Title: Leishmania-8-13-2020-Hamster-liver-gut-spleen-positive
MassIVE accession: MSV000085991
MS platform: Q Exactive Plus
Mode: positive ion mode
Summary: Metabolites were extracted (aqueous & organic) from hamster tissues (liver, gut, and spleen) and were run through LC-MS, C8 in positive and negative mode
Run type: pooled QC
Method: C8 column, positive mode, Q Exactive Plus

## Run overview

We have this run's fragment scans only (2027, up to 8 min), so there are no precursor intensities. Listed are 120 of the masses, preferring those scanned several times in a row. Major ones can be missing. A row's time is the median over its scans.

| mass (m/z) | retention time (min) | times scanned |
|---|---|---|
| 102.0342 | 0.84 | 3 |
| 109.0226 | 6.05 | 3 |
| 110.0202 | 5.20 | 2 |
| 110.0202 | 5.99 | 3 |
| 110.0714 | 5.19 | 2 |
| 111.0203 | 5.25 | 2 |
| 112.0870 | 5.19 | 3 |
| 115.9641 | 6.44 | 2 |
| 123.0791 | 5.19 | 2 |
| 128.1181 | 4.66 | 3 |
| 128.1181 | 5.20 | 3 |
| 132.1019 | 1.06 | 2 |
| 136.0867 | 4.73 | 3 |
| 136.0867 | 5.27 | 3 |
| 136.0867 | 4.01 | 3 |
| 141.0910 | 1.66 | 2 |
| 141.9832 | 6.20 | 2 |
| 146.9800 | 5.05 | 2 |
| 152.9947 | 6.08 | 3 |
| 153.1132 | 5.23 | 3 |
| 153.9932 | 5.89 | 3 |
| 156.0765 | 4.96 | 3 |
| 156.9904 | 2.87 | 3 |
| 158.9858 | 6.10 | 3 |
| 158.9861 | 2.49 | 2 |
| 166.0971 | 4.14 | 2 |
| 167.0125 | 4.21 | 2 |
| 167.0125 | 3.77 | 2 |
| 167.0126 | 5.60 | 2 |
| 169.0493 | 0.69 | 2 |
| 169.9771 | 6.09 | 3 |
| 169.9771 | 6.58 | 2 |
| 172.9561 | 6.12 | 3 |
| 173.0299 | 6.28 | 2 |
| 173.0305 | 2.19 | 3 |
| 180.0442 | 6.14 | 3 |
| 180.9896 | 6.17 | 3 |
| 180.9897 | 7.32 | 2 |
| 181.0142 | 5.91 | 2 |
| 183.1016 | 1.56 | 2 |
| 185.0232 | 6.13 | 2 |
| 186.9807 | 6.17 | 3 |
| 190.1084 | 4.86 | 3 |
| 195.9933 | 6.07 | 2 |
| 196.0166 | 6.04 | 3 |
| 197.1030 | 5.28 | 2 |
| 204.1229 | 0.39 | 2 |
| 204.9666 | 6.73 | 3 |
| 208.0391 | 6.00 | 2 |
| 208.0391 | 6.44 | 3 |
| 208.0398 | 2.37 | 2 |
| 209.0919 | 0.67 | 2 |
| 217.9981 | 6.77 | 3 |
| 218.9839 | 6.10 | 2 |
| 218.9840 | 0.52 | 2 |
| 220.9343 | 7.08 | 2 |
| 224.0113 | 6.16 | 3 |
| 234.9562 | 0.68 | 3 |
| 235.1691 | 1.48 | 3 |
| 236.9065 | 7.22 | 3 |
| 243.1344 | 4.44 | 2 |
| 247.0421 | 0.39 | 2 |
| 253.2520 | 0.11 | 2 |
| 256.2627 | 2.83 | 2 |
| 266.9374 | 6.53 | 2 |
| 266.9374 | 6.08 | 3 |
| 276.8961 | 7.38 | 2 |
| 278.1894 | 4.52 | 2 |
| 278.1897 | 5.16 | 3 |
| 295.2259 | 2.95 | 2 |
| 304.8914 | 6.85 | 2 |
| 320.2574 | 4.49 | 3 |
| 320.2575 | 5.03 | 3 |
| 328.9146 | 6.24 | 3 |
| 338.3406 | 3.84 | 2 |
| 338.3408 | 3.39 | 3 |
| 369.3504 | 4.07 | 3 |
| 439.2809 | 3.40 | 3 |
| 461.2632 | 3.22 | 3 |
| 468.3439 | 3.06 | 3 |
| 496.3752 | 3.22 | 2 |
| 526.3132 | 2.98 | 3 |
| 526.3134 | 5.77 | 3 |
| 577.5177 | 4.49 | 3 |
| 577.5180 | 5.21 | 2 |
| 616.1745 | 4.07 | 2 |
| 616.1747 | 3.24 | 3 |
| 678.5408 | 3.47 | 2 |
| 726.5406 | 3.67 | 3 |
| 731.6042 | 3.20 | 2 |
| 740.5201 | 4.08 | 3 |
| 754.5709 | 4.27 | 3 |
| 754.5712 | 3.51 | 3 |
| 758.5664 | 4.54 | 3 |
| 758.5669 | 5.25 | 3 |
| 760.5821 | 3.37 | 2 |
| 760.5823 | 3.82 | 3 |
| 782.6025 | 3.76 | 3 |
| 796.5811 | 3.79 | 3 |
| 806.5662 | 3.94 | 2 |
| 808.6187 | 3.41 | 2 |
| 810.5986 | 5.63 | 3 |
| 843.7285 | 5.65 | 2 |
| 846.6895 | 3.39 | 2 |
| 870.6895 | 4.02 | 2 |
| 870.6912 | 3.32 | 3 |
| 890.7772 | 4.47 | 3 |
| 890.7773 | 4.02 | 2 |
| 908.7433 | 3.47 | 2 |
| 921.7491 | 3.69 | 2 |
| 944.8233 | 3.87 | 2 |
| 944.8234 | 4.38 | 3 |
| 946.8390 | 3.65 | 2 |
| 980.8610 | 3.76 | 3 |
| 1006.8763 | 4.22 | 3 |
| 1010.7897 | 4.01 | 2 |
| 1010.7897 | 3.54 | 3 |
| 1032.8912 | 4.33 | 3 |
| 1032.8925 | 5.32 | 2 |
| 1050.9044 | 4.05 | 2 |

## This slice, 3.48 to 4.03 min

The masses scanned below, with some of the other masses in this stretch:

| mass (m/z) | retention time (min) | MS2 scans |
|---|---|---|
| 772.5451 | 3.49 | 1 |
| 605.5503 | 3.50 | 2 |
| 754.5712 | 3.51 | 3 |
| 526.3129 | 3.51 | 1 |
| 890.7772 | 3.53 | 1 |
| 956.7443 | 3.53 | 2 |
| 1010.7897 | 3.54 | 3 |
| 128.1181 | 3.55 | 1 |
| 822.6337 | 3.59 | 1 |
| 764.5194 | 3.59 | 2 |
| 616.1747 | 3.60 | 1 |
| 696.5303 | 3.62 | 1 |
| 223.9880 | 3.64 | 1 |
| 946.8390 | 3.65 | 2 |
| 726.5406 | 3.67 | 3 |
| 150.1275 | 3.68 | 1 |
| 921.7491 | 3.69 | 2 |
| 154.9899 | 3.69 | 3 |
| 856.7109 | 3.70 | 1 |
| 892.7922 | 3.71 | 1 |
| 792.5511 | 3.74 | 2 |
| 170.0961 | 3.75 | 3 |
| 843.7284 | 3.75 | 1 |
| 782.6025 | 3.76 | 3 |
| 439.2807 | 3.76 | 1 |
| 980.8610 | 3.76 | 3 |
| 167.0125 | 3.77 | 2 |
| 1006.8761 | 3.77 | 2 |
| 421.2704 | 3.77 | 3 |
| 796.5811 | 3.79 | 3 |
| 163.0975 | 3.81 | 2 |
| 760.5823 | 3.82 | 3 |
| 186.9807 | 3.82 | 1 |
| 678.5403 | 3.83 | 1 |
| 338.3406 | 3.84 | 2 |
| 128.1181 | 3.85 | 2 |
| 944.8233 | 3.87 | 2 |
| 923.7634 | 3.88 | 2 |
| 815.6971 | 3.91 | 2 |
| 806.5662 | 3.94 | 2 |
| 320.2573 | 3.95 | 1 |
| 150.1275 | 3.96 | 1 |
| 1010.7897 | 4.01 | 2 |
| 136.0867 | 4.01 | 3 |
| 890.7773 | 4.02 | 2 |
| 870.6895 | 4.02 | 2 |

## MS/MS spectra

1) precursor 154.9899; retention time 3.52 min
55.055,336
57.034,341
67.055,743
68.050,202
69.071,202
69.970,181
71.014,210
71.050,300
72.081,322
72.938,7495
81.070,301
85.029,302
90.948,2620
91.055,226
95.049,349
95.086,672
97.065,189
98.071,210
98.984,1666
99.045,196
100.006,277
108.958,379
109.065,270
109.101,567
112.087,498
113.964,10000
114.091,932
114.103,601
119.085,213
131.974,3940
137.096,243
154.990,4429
Reads as inorganic or metal-containing ion.

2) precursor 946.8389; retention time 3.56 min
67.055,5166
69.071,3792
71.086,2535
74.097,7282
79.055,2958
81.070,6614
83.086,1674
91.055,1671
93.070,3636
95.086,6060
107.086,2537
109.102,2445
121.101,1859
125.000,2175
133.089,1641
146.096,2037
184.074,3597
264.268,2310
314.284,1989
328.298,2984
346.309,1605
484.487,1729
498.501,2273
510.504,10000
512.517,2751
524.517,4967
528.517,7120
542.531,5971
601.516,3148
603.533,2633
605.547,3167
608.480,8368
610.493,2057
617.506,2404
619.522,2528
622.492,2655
Small ions: 146.096 C10H12N+, 121.101 C9H13+, 109.102 C8H13+, 107.086 C8H11+, 95.086 C7H11+, 93.070 C7H9+, 91.055 C7H7+, 83.086 C6H11+, 81.070 C6H9+, 79.055 C6H7+, 74.097 C4H12N+, 71.086 C5H11+, 69.071 C5H9+, 67.055 C5H7+. Commonly read as 91.055 (benzyl or tropylium), though other structures fit. Formula: undetermined. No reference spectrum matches.

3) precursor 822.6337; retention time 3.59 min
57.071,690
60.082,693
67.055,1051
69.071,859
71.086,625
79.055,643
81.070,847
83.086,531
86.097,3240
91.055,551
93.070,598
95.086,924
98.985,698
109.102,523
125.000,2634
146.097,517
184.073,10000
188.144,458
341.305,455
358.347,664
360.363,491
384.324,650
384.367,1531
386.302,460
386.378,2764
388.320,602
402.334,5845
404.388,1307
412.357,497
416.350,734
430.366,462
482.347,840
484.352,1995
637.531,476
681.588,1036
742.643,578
[M+H]+ of PC O-40:5, C48H88NO7P (rule-based lipid annotation).
Peak assignments: 57.071 C4H9+; 60.082 C3H10N+; 67.055 C5H7+; 69.071 C5H9+; 71.086 C5H11+; 79.055 C6H7+; 81.070 C6H9+; 83.086 C6H11+; 86.097 C5H12N+; 91.055 C7H7+; 93.070 C7H9+; 95.086 C7H11+; 98.985 H4O4P+; 109.102 C8H13+; 125.000 C2H6O4P+; 146.097 C10H12N+; 184.073 C5H15NO4P+; 188.144 C13H18N+; 341.305 C21H41O3+; 358.347 C25H44N+; 360.363 C25H46N+; 386.378 C27H48N+; 412.357 C28H46NO+; 637.531 C39H74O4P+

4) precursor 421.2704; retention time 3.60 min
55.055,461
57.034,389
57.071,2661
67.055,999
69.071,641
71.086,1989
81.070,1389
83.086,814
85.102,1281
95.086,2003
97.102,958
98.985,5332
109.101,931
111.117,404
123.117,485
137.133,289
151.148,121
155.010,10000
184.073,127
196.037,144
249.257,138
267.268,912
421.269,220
Best ion formula, uncertain: C21H42O6P+.
Structure candidates for C21H41O6P [M+H]+, most likely first: CPA(18:0/0:0), CCCCCCCCCCCCCCCCCC(=O)OCC1COP(=O)(O)O1 0.41; none of these 0.59
Peak assignments: 55.055 C4H7+; 57.071 C4H9+; 67.055 C5H7+; 69.071 C5H9+; 71.086 C5H11+; 81.070 C6H9+; 83.086 C6H11+; 85.102 C6H13+; 95.086 C7H11+; 97.102 C7H13+; 98.985 H4O4P+; 109.101 C8H13+; 111.117 C8H15+; 123.117 C9H15+; 155.010 C3H8O5P+; 267.268 C18H35O+; 421.269 C21H42O6P+ precursor

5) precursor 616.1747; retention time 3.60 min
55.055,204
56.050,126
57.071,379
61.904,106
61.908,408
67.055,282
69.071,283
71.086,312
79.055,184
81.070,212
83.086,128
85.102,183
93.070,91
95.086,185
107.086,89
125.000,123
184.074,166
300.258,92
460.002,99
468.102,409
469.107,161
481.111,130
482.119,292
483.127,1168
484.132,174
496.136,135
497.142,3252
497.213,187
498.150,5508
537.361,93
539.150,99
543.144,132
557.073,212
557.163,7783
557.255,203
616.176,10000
Tentative formulas, best first: C40H26NO6+ 0.08. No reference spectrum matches.

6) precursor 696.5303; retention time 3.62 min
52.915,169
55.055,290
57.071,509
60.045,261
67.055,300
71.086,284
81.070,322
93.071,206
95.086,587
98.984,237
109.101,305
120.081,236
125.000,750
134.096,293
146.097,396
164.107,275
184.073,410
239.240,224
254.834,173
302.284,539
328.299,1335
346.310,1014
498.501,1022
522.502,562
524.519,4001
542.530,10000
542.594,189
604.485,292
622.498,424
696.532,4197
Small ions: 95.086 C7H11+, 57.071 C4H9+. Tentative formulas, best first: C40H75NO6P+ 0.43. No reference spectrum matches.

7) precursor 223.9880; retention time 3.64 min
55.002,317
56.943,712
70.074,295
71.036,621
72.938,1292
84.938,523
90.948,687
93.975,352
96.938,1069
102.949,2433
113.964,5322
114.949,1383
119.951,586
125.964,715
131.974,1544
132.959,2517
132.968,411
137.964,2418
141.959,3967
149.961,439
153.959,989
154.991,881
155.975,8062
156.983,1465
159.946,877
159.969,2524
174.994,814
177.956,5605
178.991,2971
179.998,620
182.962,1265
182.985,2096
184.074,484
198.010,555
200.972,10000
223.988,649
Reads as inorganic or metal-containing ion.

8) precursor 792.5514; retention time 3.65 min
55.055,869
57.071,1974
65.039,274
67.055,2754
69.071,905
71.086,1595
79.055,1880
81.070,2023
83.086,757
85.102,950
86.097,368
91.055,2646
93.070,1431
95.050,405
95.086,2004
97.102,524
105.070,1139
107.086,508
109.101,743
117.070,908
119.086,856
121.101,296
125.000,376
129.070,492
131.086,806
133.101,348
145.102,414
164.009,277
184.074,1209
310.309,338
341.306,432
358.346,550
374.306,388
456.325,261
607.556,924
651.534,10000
Ion formula C45H79NO8P+; adduct and structure open.
Peak assignments: 55.055 C4H7+; 57.071 C4H9+; 67.055 C5H7+; 69.071 C5H9+; 71.086 C5H11+; 79.055 C6H7+; 81.070 C6H9+; 83.086 C6H11+; 85.102 C6H13+; 91.055 C7H7+; 93.070 C7H9+; 95.050 C6H7O+; 95.086 C7H11+; 97.102 C7H13+; 105.070 C8H9+; 107.086 C8H11+; 109.101 C8H13+; 117.070 C9H9+; 119.086 C9H11+; 129.070 C10H9+; 131.086 C10H11+; 145.102 C11H13+; 184.074 C5H15NO4P+; 341.306 C21H41O3+; 358.346 C25H44N+

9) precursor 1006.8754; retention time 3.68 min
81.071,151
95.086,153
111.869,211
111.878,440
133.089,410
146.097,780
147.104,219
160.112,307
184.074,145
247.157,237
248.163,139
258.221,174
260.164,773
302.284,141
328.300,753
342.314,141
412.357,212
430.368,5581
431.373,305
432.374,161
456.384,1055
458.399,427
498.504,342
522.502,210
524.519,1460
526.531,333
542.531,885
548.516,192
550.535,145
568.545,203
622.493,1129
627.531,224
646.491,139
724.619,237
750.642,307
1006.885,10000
Best ion formula, uncertain: C65H116NO6+.
Peak assignments: 160.112 C11H14N+; 260.164 C16H22NO2+; 328.300 C23H38N+; 430.368 C28H48NO2+; 456.384 C30H50NO2+; 458.399 C30H52NO2+; 498.504 C35H64N+; 750.642 C49H84NO4+; 1006.885 C65H116NO6+ precursor

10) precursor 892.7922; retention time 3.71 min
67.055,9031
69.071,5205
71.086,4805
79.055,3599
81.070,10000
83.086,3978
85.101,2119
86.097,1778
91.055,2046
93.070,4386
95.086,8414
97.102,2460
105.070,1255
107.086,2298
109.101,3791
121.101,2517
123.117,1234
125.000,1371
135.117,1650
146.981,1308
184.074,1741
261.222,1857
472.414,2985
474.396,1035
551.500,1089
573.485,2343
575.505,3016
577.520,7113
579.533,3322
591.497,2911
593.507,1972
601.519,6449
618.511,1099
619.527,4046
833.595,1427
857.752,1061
Small ions: 135.117 C10H15+, 123.117 C9H15+, 121.101 C9H13+, 109.101 C8H13+, 107.086 C8H11+, 105.070 C8H9+, 97.102 C7H13+, 95.086 C7H11+, 93.070 C7H9+, 91.055 C7H7+, 86.097 C5H12N+, 85.101 C6H13+, 83.086 C6H11+, 81.070 C6H9+, 79.055 C6H7+, 71.086 C5H11+, 69.071 C5H9+, 67.055 C5H7+. Commonly read as 91.055 (benzyl or tropylium), though other structures fit. Formula: undetermined. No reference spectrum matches.

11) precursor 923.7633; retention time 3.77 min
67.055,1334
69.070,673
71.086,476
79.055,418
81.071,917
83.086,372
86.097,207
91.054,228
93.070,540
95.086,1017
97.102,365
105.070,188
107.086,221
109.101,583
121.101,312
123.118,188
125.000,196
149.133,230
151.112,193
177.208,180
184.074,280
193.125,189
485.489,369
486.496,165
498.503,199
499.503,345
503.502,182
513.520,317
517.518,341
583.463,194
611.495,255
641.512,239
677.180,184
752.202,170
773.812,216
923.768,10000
Small ions: 151.112 C10H15O+, 149.133 C11H17+, 123.118 C9H15+, 121.101 C9H13+, 109.101 C8H13+, 107.086 C8H11+, 105.070 C8H9+, 97.102 C7H13+, 95.086 C7H11+, 93.070 C7H9+, 91.054 C7H7+, 86.097 C5H12N+, 83.086 C6H11+, 81.071 C6H9+, 79.055 C6H7+, 71.086 C5H11+, 69.070 C5H9+, 67.055 C5H7+. Commonly read as 91.054 (benzyl or tropylium), though other structures fit. Formula: undetermined. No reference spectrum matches.

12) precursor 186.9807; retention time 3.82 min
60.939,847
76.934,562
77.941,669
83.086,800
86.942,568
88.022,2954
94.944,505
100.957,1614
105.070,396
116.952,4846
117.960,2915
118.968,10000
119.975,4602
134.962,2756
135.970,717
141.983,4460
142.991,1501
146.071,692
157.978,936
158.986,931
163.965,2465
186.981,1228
Reads as inorganic or metal-containing ion.

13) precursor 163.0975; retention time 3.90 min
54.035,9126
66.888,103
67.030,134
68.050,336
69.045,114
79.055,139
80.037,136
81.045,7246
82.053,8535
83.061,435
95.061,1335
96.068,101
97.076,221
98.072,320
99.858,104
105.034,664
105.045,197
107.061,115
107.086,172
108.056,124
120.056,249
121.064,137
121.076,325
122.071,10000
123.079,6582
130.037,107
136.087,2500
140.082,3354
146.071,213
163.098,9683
Ion formula C8H11N4+; adduct and structure open.
Peak assignments: 54.035 C3H4N+; 81.045 C4H5N2+; 83.061 C4H7N2+; 95.061 C5H7N2+; 122.071 C6H8N3+; 123.079 C6H9N3+•; 136.087 C7H10N3+; 163.098 C8H11N4+ precursor

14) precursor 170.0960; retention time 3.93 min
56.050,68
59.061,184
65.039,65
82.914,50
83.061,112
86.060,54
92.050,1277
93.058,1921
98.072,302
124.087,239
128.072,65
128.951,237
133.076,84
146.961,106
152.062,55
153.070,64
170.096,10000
Ion formula C12H12N+; adduct and structure open.
Peak assignments: 92.050 C6H6N+; 93.058 C6H7N+•; 170.096 C12H12N+ precursor

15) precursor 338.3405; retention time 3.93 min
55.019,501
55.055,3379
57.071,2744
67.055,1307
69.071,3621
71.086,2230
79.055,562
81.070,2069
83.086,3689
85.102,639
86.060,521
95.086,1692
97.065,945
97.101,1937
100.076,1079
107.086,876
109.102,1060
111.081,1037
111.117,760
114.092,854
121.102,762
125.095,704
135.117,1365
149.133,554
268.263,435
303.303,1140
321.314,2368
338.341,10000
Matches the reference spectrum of FA 22:1 amide: C22H43NO, ion [M+H]+.
Peak assignments: 55.055 C4H7+; 57.071 C4H9+; 67.055 C5H7+; 69.071 C5H9+; 71.086 C5H11+; 79.055 C6H7+; 81.070 C6H9+; 83.086 C6H11+; 85.102 C6H13+; 86.060 C4H8NO+; 95.086 C7H11+; 97.065 C6H9O+; 97.101 C7H13+; 100.076 C5H10NO+; 107.086 C8H11+; 109.102 C8H13+; 111.081 C7H11O+; 111.117 C8H15+; 114.092 C6H12NO+; 121.102 C9H13+; 135.117 C10H15+; 149.133 C11H17+; 268.263 C17H34NO+; 338.341 C22H44NO+ precursor

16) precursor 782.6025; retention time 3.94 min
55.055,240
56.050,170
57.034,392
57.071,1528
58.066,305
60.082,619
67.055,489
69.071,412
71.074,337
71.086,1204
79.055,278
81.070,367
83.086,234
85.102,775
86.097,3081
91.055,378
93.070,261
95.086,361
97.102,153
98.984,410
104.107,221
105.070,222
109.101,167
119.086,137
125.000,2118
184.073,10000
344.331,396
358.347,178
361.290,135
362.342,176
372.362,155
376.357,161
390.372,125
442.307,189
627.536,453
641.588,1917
Best ion formula, uncertain: C45H85NO7P+. Another ion of the same compound would help confirm this.
Peak assignments: 57.071 C4H9+; 60.082 C3H10N+; 67.055 C5H7+; 69.071 C5H9+; 71.086 C5H11+; 85.102 C6H13+; 86.097 C5H12N+; 98.984 H4O4P+; 125.000 C2H6O4P+; 184.073 C5H15NO4P+; 627.536 C41H71O4+; 641.588 C43H77O3+

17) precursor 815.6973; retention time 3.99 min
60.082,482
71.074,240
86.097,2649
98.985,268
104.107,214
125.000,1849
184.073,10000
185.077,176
SM 42:1;O2, C47H95N2O6P, [M+H]+; sphingomyelin by its class-specific fragments.
Peak assignments: 60.082 C3H10N+; 86.097 C5H12N+; 125.000 C2H6O4P+; 184.073 C5H15NO4P+

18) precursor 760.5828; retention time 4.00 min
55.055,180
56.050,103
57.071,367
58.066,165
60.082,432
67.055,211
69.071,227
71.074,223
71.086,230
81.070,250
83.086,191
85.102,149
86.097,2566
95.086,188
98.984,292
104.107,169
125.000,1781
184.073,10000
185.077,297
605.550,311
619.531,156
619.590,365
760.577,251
PC 34:1, C42H82NO8P, [M+H]+; phosphatidylcholine by its class-specific fragments.
Peak assignments: 60.082 C3H10N+; 86.097 C5H12N+; 125.000 C2H6O4P+; 184.073 C5H15NO4P+

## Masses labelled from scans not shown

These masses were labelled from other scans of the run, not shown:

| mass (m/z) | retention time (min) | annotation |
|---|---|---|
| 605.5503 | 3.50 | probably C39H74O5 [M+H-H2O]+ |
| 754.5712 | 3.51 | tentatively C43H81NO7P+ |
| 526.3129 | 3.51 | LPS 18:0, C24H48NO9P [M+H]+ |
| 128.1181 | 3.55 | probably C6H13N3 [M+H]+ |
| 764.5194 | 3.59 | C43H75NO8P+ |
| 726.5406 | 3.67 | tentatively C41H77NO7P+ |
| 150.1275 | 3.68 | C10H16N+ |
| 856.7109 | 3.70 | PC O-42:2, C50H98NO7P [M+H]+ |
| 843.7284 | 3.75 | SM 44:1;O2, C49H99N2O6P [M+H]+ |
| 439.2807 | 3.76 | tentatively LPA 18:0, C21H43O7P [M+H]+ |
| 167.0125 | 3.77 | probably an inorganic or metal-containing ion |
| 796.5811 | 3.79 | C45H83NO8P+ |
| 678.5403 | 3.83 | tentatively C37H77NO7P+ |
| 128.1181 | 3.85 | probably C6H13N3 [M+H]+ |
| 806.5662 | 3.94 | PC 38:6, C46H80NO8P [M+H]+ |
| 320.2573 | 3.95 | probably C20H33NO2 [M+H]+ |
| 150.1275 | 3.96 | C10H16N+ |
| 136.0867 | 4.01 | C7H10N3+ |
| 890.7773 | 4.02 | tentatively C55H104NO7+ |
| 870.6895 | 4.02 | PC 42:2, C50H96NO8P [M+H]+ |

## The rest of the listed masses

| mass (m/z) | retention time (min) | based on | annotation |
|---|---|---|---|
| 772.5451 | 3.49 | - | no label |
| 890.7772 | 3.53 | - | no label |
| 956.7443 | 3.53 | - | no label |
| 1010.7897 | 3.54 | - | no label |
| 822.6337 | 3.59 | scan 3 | PC O-40:5, C48H88NO7P [M+H]+ |
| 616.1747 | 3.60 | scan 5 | no label |
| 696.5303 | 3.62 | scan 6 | no label |
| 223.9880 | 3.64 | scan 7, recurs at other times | probably an inorganic or metal-containing ion (perhaps background, or a peak's tail) |
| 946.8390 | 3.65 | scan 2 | no label |
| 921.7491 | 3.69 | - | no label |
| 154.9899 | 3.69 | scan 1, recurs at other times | probably an inorganic or metal-containing ion (perhaps background, or a peak's tail) |
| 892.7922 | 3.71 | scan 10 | no label |
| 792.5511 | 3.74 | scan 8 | C45H79NO8P+ |
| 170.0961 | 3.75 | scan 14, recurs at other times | C12H12N+ (perhaps background, or a peak's tail) |
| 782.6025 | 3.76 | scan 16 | tentatively C45H85NO7P+ |
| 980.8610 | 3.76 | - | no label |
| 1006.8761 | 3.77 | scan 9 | tentatively C65H116NO6+ |
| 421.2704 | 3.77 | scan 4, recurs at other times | tentatively C21H42O6P+ (perhaps background, or a peak's tail) |
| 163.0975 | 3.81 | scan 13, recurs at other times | C8H11N4+ (perhaps background, or a peak's tail) |
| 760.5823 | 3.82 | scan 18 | PC 34:1, C42H82NO8P [M+H]+ |
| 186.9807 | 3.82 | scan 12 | probably an inorganic or metal-containing ion |
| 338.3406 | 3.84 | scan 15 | putatively FA 22:1 amide, C22H43NO [M+H]+, usually a lab contaminant |
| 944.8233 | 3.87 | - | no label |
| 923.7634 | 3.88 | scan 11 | no label |
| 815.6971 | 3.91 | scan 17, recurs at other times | SM 42:1;O2, C47H95N2O6P [M+H]+ (perhaps background, or a peak's tail) |
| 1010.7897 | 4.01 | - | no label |